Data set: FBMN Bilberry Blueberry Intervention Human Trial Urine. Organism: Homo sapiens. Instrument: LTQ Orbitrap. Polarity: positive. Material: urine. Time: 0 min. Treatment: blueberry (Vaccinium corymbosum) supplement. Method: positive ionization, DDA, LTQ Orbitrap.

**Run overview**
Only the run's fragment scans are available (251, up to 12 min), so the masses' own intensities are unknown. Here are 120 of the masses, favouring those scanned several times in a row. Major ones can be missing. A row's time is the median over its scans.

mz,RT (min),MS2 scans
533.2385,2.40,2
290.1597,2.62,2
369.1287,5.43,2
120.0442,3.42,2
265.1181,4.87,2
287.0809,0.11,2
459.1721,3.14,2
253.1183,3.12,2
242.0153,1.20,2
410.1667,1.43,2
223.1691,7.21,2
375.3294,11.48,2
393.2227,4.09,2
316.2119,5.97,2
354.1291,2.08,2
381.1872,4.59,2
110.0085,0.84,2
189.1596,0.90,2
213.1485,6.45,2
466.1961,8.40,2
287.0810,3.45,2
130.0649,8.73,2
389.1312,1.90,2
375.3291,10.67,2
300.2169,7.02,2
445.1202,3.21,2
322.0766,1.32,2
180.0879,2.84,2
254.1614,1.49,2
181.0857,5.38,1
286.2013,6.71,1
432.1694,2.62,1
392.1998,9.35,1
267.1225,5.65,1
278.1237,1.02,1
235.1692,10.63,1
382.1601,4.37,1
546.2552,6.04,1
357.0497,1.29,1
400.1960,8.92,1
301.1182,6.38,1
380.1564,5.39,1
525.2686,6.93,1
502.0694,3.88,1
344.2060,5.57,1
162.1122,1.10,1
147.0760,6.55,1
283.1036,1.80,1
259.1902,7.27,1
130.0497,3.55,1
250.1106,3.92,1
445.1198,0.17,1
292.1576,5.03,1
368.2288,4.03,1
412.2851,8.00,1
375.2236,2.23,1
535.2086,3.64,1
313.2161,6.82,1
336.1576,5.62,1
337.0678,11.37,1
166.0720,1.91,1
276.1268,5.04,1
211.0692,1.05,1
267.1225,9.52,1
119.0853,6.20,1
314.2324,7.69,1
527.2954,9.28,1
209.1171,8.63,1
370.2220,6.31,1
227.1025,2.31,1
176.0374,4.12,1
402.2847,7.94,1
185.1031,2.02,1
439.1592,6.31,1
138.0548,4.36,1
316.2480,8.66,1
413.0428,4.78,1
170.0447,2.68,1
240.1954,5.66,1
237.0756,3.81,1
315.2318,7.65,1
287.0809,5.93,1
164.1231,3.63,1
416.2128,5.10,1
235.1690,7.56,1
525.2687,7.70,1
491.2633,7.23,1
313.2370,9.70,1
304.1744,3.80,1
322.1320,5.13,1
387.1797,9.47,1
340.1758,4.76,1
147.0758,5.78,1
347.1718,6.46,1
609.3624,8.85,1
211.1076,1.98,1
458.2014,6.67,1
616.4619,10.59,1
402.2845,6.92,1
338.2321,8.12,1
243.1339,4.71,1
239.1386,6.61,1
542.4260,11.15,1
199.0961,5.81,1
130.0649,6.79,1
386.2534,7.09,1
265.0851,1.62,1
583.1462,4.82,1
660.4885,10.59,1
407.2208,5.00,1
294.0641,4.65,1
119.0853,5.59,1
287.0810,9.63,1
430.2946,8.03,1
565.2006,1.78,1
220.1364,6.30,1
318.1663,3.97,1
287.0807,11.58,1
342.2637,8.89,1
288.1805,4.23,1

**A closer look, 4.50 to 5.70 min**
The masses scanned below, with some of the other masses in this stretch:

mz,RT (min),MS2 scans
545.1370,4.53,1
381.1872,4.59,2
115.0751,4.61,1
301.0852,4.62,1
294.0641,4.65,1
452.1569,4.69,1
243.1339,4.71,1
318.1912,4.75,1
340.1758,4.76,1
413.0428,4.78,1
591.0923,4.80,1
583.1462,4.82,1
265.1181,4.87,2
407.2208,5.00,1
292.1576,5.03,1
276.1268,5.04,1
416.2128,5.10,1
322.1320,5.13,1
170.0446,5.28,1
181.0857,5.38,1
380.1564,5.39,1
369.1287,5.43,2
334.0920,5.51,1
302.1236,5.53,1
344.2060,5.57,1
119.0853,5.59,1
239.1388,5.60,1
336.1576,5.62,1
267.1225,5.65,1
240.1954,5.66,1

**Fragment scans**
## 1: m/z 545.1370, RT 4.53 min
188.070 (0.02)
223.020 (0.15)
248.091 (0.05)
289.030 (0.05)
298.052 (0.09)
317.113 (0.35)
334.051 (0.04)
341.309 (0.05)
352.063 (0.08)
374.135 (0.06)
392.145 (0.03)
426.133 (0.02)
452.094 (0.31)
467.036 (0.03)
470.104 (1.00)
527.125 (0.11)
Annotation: Ion C21H29N4O9S2+, likely [M+H]+ of C21H28N4O9S2; structure open. Estimated probability 0.87.
Assigned peaks:
- 248.091: C13H14NO4+
- 452.094: C19H22N3O6S2+ (C2H7NO3 lost)
- 470.104: C19H24N3O7S2+ (C2H5NO2 lost)
- 527.125: C21H27N4O8S2+ (H2O lost)
Structure candidates for C21H28N4O9S2 [M+H]+, most likely first:
- NC(CSSCC(NC(=O)CCC(NC(=O)Cc1ccccc1)C(=O)O)C(=O)NCC(=O)O)C(=O)O (in silico), p=17%
- other, p=83%

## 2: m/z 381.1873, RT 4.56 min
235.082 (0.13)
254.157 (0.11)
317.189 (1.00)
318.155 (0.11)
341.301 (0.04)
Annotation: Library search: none. Formula candidates: C16H33N2O4S2+, score 0.17.

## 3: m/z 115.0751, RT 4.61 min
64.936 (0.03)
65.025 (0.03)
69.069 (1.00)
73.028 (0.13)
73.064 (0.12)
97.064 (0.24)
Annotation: Ion C6H11O2+, likely [M+H]+ of C6H10O2; structure open. Estimated probability 0.93.
Assigned peaks:
- 69.069: C5H9+ (CH2O2 lost)
- 73.028: C3H5O2+ (C3H6 lost)
- 73.064: C4H9O+ (C2H2O lost)
- 97.064: C6H9O+ (H2O lost)
Structure candidates for C6H10O2 [M+H]+, most likely first:
- Caprolactone, O=C1CCCCCO1, p=38%
- 5-Hexanolide, CC1CCCC(=O)O1, p=7%
- Gamma-Caprolactone, CCC1CCC(=O)O1, p=5%
- other, p=50%

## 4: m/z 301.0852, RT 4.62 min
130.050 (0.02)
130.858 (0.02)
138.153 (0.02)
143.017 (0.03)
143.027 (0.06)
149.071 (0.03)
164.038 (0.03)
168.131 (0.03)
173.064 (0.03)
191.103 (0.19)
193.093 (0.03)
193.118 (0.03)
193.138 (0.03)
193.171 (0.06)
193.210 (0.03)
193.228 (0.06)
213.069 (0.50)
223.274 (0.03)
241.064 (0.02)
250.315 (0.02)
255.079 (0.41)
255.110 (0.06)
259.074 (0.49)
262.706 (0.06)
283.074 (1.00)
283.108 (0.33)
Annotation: Tentative composition C20H13O3+. This scan alone may not settle the call. Estimated probability 0.82.
Assigned peaks:
- 213.069: C17H9+ (C3H4O3 lost)
- 255.079: C19H11O+ (CH2O2 lost)
- 259.074: C18H11O2+ (C2H2O lost)
- 283.074: C20H11O2+ (H2O lost)

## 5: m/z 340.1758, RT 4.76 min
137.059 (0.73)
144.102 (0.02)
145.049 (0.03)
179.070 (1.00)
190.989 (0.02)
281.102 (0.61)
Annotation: Composition C17H26NO6+; not identified further. Estimated probability 1.00.
Assigned peaks:
- 137.059: C8H9O2+
- 179.070: C10H11O3+
- 281.102: C14H17O6+ (C3H9N lost)

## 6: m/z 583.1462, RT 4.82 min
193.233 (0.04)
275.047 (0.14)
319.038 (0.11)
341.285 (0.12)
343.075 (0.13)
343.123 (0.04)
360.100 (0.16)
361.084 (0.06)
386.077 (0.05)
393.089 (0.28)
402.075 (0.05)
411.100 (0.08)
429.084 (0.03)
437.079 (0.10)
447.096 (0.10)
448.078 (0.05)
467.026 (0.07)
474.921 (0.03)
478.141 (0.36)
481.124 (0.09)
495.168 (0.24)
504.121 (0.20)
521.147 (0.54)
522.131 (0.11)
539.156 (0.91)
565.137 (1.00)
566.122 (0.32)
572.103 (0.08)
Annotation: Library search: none. Formula candidates: C33H24N2NaO7+, score 0.09. Precursor loses CO2 to 539.156.

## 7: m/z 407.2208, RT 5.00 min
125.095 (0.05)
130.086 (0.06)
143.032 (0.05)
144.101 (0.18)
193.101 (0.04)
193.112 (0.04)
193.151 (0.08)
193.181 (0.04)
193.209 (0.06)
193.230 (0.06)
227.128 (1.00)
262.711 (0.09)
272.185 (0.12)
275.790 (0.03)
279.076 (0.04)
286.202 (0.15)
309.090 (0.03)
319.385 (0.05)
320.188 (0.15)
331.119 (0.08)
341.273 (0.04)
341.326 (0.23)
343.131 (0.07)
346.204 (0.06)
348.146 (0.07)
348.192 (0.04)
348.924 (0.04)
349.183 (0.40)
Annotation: Tentative composition C18H35N2O6S+. Estimated probability 0.87.
Assigned peaks:
- 125.095: C8H13O+
- 130.086: C6H12NO2+
- 144.101: C7H14NO2+
- 227.128: C12H19O4+
- 272.185: C14H26NO4+
- 286.202: C15H28NO4+
- 320.188: C15H30NO4S+ (C3H5NO2 lost)
- 346.204: C17H32NO4S+ (CH3NO2 lost)
- 348.146: C15H26NO6S+ (C3H9N lost)

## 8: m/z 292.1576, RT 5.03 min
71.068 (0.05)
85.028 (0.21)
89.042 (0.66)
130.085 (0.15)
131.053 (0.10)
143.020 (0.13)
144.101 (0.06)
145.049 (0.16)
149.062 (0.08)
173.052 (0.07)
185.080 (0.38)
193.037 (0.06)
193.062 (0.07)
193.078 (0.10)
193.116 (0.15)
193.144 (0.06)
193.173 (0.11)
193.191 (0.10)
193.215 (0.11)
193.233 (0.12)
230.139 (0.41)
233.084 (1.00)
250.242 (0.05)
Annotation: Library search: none. Formula candidates: C13H26NO4S+, score 0.75. Top candidate: [M+H]+ of C13H25NO4S. Assuming C13H26NO4S+: assigned product ions: 233.084 C10H17O4S+, 230.139 C11H20NO4+, 185.080 C9H13O4+, 149.062 C6H13O2S+, 145.049 C6H9O4+, 144.101 C7H14NO2+, 131.053 C6H11OS+, 130.085 C6H12NO2+, 89.042 C4H9S+, 85.028 C4H5O2+. Precursor loses C3H9N to 233.084.

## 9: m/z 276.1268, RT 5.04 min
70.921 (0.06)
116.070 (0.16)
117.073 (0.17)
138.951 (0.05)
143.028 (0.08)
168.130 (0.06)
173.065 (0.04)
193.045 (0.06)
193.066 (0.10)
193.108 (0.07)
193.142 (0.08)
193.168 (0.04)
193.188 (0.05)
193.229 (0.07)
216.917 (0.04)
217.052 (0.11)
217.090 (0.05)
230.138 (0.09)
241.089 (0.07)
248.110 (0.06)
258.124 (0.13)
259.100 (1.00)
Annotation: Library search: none. Formula candidates: C12H22NO4S+, score 0.17. Precursor loses NH3 to 259.100, C3H9N to 217.052.

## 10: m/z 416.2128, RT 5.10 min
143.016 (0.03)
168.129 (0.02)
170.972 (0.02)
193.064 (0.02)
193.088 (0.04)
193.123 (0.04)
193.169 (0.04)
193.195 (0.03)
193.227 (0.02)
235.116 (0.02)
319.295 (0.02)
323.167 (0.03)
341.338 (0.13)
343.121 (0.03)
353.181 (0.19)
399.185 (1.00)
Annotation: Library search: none. Formula candidates: C20H35ClN3O2S+, score 0.31. Precursor loses NH3 to 399.185.

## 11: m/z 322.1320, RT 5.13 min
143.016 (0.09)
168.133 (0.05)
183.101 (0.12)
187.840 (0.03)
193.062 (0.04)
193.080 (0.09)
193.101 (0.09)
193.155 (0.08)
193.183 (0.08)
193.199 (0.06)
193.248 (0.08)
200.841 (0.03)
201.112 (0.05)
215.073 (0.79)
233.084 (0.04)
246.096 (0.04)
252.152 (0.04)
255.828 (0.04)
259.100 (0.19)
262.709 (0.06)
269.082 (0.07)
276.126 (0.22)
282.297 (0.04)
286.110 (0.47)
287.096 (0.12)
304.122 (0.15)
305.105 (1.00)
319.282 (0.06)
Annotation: Ion C13H24NO6S+, likely [M+H]+ of C13H23NO6S; structure open. Estimated probability 0.96.
Assigned peaks:
- 143.016: C6H7O2S+
- 183.101: C10H15O3+
- 201.112: C10H17O4+
- 215.073: C10H15O3S+
- 233.084: C10H17O4S+ (C3H7NO2 lost)
- 259.100: C12H19O4S+ (CH5NO2 lost)
- 276.126: C12H22NO4S+ (CH2O2 lost)
- 286.110: C13H20NO4S+ (2 H2O lost)
- 304.122: C13H22NO5S+ (H2O lost)
- 305.105: C13H21O6S+ (NH3 lost)

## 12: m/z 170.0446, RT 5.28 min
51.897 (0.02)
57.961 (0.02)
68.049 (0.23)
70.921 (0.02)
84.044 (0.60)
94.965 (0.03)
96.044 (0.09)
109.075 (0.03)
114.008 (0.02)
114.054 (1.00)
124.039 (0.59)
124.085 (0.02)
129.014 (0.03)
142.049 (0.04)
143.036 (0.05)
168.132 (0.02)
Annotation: Composition C7H8NO4+; not identified further. Estimated probability 0.98.
Assigned peaks:
- 68.049: C4H6N+
- 84.044: C4H6NO+ (C3H2O3 lost)
- 96.044: C5H6NO+ (C2H2O3 lost)
- 114.054: C5H8NO2+ (C2O2 lost)
- 124.039: C6H6NO2+ (CH2O2 lost)

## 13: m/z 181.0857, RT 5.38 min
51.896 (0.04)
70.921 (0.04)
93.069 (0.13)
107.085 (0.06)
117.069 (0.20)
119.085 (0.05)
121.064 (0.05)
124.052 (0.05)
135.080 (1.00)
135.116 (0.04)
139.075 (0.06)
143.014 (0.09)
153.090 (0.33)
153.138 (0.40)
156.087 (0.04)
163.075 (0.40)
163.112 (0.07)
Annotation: Ion C10H13O3+, likely [M+H]+ of C10H12O3; structure open. Estimated probability 0.86.
Assigned peaks:
- 93.069: C7H9+ (C3H4O3 lost)
- 107.085: C8H11+ (C2H2O3 lost)
- 117.069: C9H9+ (CH2O2 + H2O lost)
- 119.085: C9H11+ (CH2O3 lost)
- 121.064: C8H9O+ (C2H4O2 lost)
- 135.080: C9H11O+ (CH2O2 lost)
- 139.075: C8H11O2+ (C2H2O lost)
- 153.090: C9H13O2+ (CO lost)
- 163.075: C10H11O2+ (H2O lost)

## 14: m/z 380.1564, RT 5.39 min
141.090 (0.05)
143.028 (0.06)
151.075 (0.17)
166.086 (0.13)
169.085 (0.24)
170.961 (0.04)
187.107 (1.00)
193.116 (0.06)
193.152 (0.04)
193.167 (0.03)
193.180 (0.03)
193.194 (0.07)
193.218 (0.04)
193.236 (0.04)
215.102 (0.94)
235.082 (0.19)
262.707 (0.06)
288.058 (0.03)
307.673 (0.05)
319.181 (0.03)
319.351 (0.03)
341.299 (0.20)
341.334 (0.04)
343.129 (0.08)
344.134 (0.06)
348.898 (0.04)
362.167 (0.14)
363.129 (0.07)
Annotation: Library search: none. Formula: undetermined.

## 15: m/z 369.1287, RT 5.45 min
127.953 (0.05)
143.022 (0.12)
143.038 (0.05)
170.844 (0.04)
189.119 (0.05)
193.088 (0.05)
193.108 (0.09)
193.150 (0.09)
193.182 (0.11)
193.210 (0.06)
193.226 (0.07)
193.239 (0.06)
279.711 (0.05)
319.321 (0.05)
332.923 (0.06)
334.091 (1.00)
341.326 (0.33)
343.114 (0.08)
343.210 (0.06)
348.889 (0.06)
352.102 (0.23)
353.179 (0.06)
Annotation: Tentative composition C16H21N2O8+. This scan alone may not settle the call. Estimated probability 0.71.
Assigned peaks:
- 334.091: C16H16NO7+ (H2O + NH3 lost)
- 343.114: C14H19N2O8+ (C2H2 lost)
- 352.102: C16H18NO8+ (NH3 lost)
Structure candidates for C16H17NO8 [M+NH4]+, most likely first:
- Indolylacetylglucuronide, O=C(Cc1c[nH]c2ccccc12)OC1OC(C(=O)O)C(O)C(O)C1O, p=14%
- O=C(O)Cc1cn(C2OC(C(=O)O)C(O)C(O)C2O)c2ccccc12 (in silico), p=4%
- other, p=82%

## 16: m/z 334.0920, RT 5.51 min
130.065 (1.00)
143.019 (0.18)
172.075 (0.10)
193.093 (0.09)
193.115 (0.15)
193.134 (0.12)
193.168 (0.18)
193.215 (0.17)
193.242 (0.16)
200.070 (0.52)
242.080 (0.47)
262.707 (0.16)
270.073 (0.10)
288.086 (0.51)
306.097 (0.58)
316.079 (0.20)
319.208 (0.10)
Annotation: Composition C16H16NO7+; not identified further. Estimated probability 0.99.
Assigned peaks:
- 130.065: C9H8N+
- 172.075: C11H10NO+
- 200.070: C12H10NO2+
- 242.080: C14H12NO3+ (C2H4O4 lost)
- 270.073: C12H14O7+•
- 288.086: C15H14NO5+ (CH2O2 lost)
- 306.097: C15H16NO6+ (CO lost)

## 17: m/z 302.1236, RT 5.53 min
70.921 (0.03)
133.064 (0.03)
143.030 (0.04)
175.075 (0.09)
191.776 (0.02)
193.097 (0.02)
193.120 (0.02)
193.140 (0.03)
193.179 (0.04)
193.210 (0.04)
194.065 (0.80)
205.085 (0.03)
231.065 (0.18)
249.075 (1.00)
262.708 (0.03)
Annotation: Composition C13H20NO7+; not identified further. Estimated probability 0.99.
Assigned peaks:
- 175.075: C11H11O2+
- 194.065: C6H12NO6+
- 231.065: C13H11O4+
- 249.075: C13H13O5+ (2 H2O + NH3 lost)

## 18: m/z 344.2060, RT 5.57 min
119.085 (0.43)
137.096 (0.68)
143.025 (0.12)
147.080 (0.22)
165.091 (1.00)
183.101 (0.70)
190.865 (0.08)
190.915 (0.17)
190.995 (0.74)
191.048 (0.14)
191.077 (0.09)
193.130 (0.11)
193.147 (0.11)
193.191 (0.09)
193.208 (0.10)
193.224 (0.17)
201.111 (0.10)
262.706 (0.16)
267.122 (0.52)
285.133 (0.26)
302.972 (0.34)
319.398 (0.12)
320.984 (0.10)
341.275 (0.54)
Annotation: Tentative composition C17H30NO6+. Estimated probability 0.83.
Assigned peaks:
- 119.085: C9H11+
- 137.096: C9H13O+
- 147.080: C10H11O+
- 165.091: C10H13O2+
- 183.101: C10H15O3+
- 201.111: C10H17O4+
- 267.122: C14H19O5+
- 285.133: C14H21O6+ (C3H9N lost)

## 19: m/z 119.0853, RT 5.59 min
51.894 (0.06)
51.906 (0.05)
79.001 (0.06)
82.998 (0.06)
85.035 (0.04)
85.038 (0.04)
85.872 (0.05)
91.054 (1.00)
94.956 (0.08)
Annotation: Composition C9H11+; not identified further. Estimated probability 0.97.
Assigned peaks:
- 91.054: C7H7+ (C2H4 lost)

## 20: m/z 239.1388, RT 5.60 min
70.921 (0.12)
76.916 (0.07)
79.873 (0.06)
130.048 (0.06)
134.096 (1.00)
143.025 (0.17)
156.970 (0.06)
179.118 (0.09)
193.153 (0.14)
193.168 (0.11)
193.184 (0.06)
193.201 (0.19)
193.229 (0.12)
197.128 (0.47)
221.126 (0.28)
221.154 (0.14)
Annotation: Composition C12H19N2O3+; not identified further. This scan alone may not settle the call. Estimated probability 0.96.
Assigned peaks:
- 134.096: C9H12N+
- 179.118: C10H15N2O+ (C2H4O2 lost)
- 197.128: C10H17N2O2+ (C2H2O lost)

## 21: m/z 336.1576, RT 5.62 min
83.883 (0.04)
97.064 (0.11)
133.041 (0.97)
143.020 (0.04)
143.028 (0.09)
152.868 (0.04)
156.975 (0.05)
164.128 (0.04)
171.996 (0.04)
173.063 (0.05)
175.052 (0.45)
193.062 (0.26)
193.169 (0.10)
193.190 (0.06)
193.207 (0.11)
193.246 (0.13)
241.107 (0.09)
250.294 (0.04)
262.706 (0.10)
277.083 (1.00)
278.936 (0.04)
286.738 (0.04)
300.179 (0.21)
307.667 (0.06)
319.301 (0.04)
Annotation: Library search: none. Formula: undetermined. Precursor loses C3H9N to 277.083.

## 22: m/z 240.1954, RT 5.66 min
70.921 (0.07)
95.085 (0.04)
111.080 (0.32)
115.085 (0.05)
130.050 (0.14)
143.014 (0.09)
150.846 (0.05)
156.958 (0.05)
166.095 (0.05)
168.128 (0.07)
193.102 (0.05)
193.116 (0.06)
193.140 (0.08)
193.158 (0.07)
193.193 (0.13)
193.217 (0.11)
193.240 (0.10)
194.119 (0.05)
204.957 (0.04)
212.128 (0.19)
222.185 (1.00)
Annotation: Composition C14H26NO2+; not identified further. Estimated probability 0.96.
Assigned peaks:
- 111.080: C7H11O+
- 193.158: C13H21O+ (CH5NO lost)
- 222.185: C14H24NO+ (H2O lost)

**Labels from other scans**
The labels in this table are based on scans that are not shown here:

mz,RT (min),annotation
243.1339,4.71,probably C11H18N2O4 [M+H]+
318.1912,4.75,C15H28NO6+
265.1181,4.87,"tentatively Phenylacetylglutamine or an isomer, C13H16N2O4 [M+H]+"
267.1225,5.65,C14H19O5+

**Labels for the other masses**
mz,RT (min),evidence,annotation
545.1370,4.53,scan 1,probably C21H28N4O9S2 [M+H]+
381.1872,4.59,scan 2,unlabelled
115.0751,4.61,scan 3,probably C6H10O2 [M+H]+
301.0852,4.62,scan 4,tentatively C20H13O3+
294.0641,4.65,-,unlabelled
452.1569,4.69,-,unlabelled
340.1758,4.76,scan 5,C17H26NO6+
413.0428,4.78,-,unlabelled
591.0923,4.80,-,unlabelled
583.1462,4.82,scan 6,unlabelled
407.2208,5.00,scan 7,tentatively C18H35N2O6S+
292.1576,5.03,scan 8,unlabelled
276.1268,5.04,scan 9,unlabelled
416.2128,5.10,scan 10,unlabelled
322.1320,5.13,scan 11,probably C13H23NO6S [M+H]+
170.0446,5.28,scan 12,C7H8NO4+
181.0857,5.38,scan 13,probably C10H12O3 [M+H]+
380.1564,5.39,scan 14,unlabelled
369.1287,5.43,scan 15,tentatively C16H21N2O8+
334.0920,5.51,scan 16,C16H16NO7+
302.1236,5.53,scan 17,C13H20NO7+
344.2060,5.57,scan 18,tentatively C17H30NO6+
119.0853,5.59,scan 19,C9H11+
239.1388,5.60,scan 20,probably C12H19N2O3+
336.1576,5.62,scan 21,unlabelled
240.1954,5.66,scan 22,C14H26NO2+